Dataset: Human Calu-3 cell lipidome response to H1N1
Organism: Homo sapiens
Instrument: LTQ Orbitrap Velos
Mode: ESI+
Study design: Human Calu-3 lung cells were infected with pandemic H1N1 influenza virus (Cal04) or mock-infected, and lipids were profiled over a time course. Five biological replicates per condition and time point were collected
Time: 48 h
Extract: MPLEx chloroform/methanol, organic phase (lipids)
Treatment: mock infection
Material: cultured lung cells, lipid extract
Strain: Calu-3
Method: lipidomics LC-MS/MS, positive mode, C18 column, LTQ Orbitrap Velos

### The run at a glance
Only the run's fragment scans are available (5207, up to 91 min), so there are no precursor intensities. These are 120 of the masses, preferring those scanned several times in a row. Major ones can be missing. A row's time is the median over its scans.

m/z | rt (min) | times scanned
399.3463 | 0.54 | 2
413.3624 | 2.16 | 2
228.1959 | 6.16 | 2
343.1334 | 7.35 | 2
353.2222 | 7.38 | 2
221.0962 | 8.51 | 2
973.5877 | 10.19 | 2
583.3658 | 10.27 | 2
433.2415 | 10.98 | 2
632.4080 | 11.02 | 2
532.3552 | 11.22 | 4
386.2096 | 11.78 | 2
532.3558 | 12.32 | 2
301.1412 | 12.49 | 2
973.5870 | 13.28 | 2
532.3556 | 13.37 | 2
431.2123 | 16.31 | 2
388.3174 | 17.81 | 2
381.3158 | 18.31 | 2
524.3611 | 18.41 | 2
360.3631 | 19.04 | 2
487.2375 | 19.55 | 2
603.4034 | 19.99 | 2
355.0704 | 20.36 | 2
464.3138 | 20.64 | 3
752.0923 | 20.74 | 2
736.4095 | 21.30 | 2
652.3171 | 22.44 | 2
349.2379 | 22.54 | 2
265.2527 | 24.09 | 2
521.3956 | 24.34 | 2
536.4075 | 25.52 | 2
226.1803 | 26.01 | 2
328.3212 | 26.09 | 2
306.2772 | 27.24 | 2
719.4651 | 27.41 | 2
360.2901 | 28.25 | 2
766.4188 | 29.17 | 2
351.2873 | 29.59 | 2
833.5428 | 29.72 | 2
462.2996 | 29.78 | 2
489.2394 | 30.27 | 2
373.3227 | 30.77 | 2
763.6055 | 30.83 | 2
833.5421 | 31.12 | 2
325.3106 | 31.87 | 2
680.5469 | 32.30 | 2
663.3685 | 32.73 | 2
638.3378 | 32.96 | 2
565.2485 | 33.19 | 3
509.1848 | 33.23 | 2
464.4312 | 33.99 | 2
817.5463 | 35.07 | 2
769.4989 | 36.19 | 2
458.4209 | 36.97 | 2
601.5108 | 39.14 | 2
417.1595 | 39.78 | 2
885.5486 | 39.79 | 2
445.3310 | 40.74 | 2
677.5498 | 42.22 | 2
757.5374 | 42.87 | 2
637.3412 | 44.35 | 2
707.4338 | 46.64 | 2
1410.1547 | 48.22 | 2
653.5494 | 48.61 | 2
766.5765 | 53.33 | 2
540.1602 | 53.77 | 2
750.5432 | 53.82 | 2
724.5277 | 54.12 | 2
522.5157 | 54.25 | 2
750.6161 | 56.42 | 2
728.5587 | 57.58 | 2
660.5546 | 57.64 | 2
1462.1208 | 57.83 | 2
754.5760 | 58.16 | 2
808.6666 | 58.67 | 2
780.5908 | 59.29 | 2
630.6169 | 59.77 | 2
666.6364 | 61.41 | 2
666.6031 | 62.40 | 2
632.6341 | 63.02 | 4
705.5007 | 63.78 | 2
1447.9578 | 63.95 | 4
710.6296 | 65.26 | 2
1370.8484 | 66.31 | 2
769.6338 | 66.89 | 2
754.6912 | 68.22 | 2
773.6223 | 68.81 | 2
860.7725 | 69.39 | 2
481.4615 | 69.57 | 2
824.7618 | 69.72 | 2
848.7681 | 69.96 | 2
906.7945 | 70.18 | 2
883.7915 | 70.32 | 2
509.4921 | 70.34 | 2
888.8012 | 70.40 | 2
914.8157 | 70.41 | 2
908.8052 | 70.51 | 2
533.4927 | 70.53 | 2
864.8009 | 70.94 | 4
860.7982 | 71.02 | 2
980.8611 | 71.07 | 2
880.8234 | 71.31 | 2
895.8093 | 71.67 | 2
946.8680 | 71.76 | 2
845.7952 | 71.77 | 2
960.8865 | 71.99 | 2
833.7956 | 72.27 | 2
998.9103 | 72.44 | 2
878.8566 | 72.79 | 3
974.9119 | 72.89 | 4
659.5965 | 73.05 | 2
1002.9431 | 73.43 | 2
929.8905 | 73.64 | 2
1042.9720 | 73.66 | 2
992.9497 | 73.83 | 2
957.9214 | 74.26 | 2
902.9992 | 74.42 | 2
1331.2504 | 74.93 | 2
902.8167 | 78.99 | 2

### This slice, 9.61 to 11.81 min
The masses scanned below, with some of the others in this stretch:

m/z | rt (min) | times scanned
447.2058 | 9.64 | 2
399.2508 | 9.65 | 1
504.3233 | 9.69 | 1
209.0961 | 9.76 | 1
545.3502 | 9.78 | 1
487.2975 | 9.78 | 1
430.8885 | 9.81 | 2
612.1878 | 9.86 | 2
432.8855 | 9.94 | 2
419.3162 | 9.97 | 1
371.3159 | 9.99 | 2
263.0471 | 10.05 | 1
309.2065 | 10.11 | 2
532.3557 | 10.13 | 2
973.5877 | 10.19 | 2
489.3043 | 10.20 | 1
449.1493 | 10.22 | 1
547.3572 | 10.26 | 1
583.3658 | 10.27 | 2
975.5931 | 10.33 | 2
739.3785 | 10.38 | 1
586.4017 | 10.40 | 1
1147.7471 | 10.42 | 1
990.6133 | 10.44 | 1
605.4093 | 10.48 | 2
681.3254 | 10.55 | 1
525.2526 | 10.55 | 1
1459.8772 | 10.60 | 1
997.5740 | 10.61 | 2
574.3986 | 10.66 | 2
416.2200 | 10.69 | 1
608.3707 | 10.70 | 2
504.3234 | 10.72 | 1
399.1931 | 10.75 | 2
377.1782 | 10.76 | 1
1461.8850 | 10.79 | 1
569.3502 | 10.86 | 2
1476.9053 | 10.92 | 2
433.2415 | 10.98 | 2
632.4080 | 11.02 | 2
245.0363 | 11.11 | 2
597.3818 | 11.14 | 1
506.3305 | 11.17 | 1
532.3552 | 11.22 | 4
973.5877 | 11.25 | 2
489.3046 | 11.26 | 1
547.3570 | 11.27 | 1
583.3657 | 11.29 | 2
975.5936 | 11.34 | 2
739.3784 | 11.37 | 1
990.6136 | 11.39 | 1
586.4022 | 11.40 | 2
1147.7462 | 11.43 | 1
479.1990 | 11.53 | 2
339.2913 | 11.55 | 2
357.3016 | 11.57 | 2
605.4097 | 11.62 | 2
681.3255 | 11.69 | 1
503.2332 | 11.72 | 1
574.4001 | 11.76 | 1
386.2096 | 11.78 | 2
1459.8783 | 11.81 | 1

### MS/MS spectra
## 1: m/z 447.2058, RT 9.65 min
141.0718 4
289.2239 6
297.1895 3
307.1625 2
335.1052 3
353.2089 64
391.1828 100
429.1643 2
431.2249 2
Tentative formulas, best first: C22H31N4O4S+ 0.22.

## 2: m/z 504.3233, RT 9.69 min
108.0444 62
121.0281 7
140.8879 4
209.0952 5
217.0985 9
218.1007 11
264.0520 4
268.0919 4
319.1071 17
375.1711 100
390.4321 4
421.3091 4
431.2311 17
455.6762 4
Tentative composition C29H47NO4P+.
Peaks:
  375.1711: C21H28O4P+
  217.0985: C10H18O3P+
  209.0952: C15H13O+

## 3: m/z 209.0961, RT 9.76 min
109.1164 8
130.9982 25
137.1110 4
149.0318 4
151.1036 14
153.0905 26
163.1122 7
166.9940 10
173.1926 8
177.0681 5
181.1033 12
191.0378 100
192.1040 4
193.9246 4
The ion is C15H13O+. This scan alone may not settle the call. Much of the strong signal is not assigned to this ion.

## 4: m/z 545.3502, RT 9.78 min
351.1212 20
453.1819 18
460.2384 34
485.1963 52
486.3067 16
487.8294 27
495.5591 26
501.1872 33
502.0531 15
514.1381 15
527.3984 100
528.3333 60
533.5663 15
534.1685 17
Tentative composition C31H50N2O4P+. This ion alone may not settle the call. Much of the strong signal is not assigned to this ion.

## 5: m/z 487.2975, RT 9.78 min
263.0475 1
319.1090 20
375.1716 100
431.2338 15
Ion C29H44O4P+, likely [M+H]+ of C29H43O4P; structure open.
Structure candidates for C29H43O4P [M+H]+, most likely first:
  CC(C)(C)c1cc2c(c(C(C)(C)C)c1)OP(=O)(O)Oc1c(cc(C(C)(C)C)cc1C(C)(C)C)C2 (0.33)
  CC(C)(C)c1ccc2c(C(C)(C)C)c1Cc1c(C(C)(C)C)ccc(c1C(C)(C)C)OP(=O)(O)O2 (0.04)
  COP1(=O)Oc2c(cc(C(C)(C)C)cc2C(C)(C)C)-c2cc(C(C)(C)C)cc(C(C)(C)C)c2O1 (0.04)
  CC(C)(C)c1cc2c(c(C(C)(C)C)c1)Cc1c(cc(C(C)(C)C)cc1C(C)(C)C)OP(=O)(O)O2 (0.04)
  none of these (0.55)
Peaks:
  431.2338: C25H36O4P+ (loss of C4H8)
  375.1716: C21H28O4P+
  319.1090: C17H20O4P+

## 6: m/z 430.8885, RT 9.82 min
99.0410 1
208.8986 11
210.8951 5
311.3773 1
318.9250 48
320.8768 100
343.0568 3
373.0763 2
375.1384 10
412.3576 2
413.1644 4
Likely inorganic or metal-containing ion. This scan alone may not settle the call.

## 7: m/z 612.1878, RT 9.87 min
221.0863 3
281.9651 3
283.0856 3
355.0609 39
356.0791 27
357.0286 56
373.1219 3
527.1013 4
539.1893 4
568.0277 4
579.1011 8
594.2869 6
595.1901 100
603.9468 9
Likely siloxane background ion. This scan alone may not settle the call.

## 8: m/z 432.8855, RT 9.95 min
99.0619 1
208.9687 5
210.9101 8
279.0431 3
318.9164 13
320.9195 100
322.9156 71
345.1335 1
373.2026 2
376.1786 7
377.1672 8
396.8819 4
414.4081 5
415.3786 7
Likely inorganic or metal-containing ion.

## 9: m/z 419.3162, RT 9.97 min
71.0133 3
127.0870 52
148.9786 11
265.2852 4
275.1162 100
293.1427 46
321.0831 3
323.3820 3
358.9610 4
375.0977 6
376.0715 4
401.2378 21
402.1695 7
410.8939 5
Tentative composition C26H43O4+. This scan alone may not settle the call. Much of the strong signal is not assigned to this ion.

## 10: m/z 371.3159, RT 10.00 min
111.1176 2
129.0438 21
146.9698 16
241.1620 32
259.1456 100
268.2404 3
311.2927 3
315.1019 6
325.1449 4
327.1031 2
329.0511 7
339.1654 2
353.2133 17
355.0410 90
The ion is C22H43O4+. This scan alone may not settle the call. Much of the strong signal is not assigned to this ion.

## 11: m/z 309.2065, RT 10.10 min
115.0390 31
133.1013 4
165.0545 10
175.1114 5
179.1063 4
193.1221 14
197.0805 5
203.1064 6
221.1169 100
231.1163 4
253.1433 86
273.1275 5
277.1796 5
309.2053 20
Ion C18H29O4+, likely [M+H]+ of C18H28O4; structure open.
Peaks:
  309.2053: C18H29O4+ precursor
  277.1796: C17H25O3+ (loss of CH4O)
  253.1433: C14H21O4+ (loss of C4H8)
  221.1169: C13H17O3+ (loss of C5H12O)
  197.0805: C10H13O4+
  193.1221: C12H17O2+
  179.1063: C11H15O2+
  175.1114: C12H15O+
  165.0545: C9H9O3+
  133.1013: C10H13+
  115.0390: C5H7O3+

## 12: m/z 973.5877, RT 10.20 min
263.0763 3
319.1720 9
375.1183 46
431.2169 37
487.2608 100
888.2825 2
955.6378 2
Tentative composition C58H87O8P2+. This scan alone may not settle the call.

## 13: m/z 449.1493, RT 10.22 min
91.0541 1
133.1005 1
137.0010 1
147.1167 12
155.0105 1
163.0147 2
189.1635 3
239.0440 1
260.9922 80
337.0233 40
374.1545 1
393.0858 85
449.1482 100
Neutral losses: C4H8 to 393.0858. By mass alone: 147.1167 C11H15+. Tentative formulas, best first: C20H25N4O6S+ 0.41.

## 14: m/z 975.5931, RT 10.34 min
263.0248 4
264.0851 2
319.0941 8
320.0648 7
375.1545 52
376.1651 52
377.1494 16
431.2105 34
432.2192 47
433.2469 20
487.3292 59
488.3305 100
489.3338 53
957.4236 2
Tentative composition C58H87O8P2+. The selected precursor is its M+2 isotope peak.

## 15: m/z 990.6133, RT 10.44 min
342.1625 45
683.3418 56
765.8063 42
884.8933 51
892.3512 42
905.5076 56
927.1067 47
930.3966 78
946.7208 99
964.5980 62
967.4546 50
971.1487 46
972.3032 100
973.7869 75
Tentative composition C58H90NO8P2+. This ion alone may not settle the call.

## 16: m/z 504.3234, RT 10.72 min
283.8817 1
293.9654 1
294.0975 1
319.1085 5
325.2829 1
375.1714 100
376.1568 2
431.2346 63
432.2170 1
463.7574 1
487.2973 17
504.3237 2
Tentative composition C29H47NO4P+.
Structure candidates for C29H43O4P [M+NH4]+, most likely first:
  CC(C)(C)c1cc2c(c(C(C)(C)C)c1)OP(=O)(O)Oc1c(cc(C(C)(C)C)cc1C(C)(C)C)C2 (0.29)
  none of these (0.71)
Peaks:
  504.3237: C29H47NO4P+ precursor
  487.2973: C29H44O4P+ (loss of NH3)
  431.2346: C25H36O4P+ (loss of C4H11N)
  375.1714: C21H28O4P+
  319.1085: C17H20O4P+

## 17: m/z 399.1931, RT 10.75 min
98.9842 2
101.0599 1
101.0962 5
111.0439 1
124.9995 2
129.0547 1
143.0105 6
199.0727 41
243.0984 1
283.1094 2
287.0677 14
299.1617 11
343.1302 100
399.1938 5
Neutral losses: C4H8 to 343.1302. Tentative formulas, best first: C20H32O6P+ 0.54; C25H28NaO3+ 0.08. Top candidate: [M+H]+ of C20H31O6P. Under C20H32O6P+: assigned ions: 343.1302 C16H24O6P+, 299.1617 C12H28O6P+, 287.0677 C12H16O6P+, 199.0727 C6H16O5P+, 143.0105 C2H8O5P+, 101.0962 C6H13O+.

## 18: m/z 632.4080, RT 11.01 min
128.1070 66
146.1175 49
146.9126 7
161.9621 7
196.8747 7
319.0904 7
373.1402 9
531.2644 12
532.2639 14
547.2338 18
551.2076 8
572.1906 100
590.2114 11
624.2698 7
By mass alone: 146.1175 C7H16NO2+, 128.1070 C7H14NO+.

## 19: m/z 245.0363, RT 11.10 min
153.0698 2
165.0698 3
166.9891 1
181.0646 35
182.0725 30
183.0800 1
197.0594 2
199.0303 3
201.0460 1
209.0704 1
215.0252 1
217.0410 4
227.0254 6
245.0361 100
Tentative composition C14H10ClO2+.
Peaks:
  245.0361: C14H10ClO2+ precursor
  227.0254: C14H8ClO+ (loss of H2O)
  217.0410: C13H10ClO+ (loss of CO)
  199.0303: C13H8Cl+ (loss of CH2O2)
  197.0594: C13H9O2+ (loss of CHCl)
  182.0725: C13H10O+•
  181.0646: C13H9O+ (loss of CHClO)
  165.0698: C13H9+ (loss of CHClO2)
  153.0698: C12H9+ (loss of C2HClO2)

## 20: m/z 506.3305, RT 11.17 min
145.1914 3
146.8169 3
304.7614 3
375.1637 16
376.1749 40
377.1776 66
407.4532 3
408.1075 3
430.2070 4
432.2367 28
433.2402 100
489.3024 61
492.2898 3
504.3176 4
Neutral losses: NH3 to 489.3024. Tentative formulas, best first: C29H48NO4S+ 0.55. Under C29H48NO4S+: fragments: 489.3024 C29H45O4S+, 433.2402 C25H37O4S+, 377.1776 C21H29O4S+.

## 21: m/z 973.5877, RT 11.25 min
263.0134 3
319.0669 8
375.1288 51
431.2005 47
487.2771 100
Tentative composition C58H87O8P2+. This scan alone may not settle the call.
Peaks:
  431.2005: C31H27O2+

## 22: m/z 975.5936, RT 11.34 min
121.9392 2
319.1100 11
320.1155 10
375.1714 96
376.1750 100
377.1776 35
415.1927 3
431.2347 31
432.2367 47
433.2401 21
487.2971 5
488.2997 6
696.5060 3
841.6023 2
Tentative composition C58H87O8P2+. The selected precursor is its M+2 isotope peak.

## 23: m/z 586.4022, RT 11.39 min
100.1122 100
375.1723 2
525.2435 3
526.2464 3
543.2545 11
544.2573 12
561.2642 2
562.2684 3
By mass alone: 100.1122 C6H14N+. Tentative formulas, best first: C35H57NO4P+ 0.13.

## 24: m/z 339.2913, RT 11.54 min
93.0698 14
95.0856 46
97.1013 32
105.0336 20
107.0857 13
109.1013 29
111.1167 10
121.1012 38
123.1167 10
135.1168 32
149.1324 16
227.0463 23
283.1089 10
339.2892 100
The ion is C21H39O3+.
Peaks:
  339.2892: C21H39O3+ precursor
  149.1324: C11H17+
  135.1168: C10H15+
  123.1167: C9H15+
  121.1012: C9H13+
  111.1167: C8H15+
  109.1013: C8H13+
  107.0857: C8H11+
  105.0336: C7H5O+
  97.1013: C7H13+
  95.0856: C7H11+
  93.0698: C7H9+

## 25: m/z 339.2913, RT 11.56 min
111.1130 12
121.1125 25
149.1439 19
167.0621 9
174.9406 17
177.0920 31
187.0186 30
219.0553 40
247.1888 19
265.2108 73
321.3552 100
The ion is C21H39O3+. This scan alone may not settle the call.

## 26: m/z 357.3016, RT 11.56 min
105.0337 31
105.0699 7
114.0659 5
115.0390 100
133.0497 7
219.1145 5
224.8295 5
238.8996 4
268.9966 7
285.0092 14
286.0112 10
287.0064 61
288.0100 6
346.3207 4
Ion C21H41O4+, likely [M+H]+ of C21H40O4; structure open. Likely class: Fatty Acyls.
Peaks:
  133.0497: C5H9O4+
  115.0390: C5H7O3+
  105.0699: C8H9+
  105.0337: C7H5O+

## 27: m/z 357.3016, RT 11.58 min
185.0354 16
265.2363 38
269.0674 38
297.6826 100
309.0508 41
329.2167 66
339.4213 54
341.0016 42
Tentative composition C21H41O4+. This scan alone may not settle the call. Much of the strong signal is not assigned to this ion.

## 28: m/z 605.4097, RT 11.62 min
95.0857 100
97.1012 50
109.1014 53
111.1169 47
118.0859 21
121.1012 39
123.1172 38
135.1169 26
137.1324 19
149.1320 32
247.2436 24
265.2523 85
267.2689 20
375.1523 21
By mass alone: 149.1320 C11H17+, 137.1324 C10H17+, 135.1169 C10H15+, 123.1172 C9H15+, 121.1012 C9H13+, 118.0859 C5H12NO2+, 111.1169 C8H15+, 109.1014 C8H13+, 97.1012 C7H13+, 95.0857 C7H11+. Tentative formulas, best first: C41H53N2O2+ 0.10.

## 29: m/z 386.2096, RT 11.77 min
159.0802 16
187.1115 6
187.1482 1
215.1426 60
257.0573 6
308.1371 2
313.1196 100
Tentative formulas, best first: C19H33NO5P+ 0.81. Top candidate: [M+H]+ of C19H32NO5P. Under C19H33NO5P+: fragment formulas: 313.1196 C15H22O5P+, 257.0573 C11H14O5P+, 215.1426 C15H19O+, 187.1115 C13H15O+, 159.0802 C11H11O+.

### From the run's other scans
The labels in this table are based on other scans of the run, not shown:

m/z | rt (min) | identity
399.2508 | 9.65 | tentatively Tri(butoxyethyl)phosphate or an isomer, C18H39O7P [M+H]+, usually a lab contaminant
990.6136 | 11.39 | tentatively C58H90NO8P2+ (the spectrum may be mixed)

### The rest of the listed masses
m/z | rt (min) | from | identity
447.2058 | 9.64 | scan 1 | no label
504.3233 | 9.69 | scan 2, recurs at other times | tentatively C29H47NO4P+ (perhaps background, or a peak's tail)
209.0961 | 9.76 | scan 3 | probably C15H13O+ (the spectrum may be mixed)
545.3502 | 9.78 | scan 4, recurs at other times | tentatively C31H50N2O4P+ (the spectrum may be mixed) (perhaps background, or a peak's tail)
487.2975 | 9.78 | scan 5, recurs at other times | probably C29H43O4P [M+H]+ (perhaps background, or a peak's tail)
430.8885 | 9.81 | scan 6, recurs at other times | probably an inorganic or metal-containing ion (perhaps background, or a peak's tail)
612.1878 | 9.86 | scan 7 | probably a siloxane background ion
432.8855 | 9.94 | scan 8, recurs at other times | probably an inorganic or metal-containing ion (perhaps background, or a peak's tail)
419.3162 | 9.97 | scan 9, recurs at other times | tentatively C26H43O4+ (the spectrum may be mixed) (perhaps background, or a peak's tail)
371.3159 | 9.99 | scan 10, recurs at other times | probably C22H43O4+ (the spectrum may be mixed) (perhaps background, or a peak's tail)
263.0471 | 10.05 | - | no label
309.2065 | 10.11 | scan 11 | probably C18H28O4 [M+H]+
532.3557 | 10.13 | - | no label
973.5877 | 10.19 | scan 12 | tentatively C58H87O8P2+
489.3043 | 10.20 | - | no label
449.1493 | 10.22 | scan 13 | no label
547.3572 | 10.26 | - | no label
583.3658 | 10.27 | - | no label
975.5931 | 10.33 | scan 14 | perhaps an isotope peak of C58H87O8P2+
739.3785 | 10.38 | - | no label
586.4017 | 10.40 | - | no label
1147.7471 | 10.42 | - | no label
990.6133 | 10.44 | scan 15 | tentatively C58H90NO8P2+
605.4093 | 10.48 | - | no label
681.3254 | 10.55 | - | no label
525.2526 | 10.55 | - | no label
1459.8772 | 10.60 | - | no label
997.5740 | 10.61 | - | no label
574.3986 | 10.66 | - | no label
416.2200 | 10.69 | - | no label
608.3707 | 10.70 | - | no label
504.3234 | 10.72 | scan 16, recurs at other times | tentatively C29H47NO4P+ (perhaps background, or a peak's tail)
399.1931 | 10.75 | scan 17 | no label
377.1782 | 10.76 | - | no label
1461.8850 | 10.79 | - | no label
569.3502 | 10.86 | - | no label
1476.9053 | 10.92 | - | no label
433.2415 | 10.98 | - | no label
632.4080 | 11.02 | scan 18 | no label
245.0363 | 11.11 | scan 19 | tentatively C14H10ClO2+
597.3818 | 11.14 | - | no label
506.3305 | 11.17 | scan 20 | no label
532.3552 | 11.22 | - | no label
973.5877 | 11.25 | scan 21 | tentatively C58H87O8P2+
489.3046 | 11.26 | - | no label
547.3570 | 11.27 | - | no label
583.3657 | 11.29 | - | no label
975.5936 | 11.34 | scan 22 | perhaps an isotope peak of C58H87O8P2+
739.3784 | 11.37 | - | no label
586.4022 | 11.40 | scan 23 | no label
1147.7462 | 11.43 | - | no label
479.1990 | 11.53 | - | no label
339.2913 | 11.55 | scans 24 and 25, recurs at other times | C21H39O3+ (perhaps background, or a peak's tail)
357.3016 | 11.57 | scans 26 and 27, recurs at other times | probably C21H40O4 [M+H]+ (perhaps background, or a peak's tail)
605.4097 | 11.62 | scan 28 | no label
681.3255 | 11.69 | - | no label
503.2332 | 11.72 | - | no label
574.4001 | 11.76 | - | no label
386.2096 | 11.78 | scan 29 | no label
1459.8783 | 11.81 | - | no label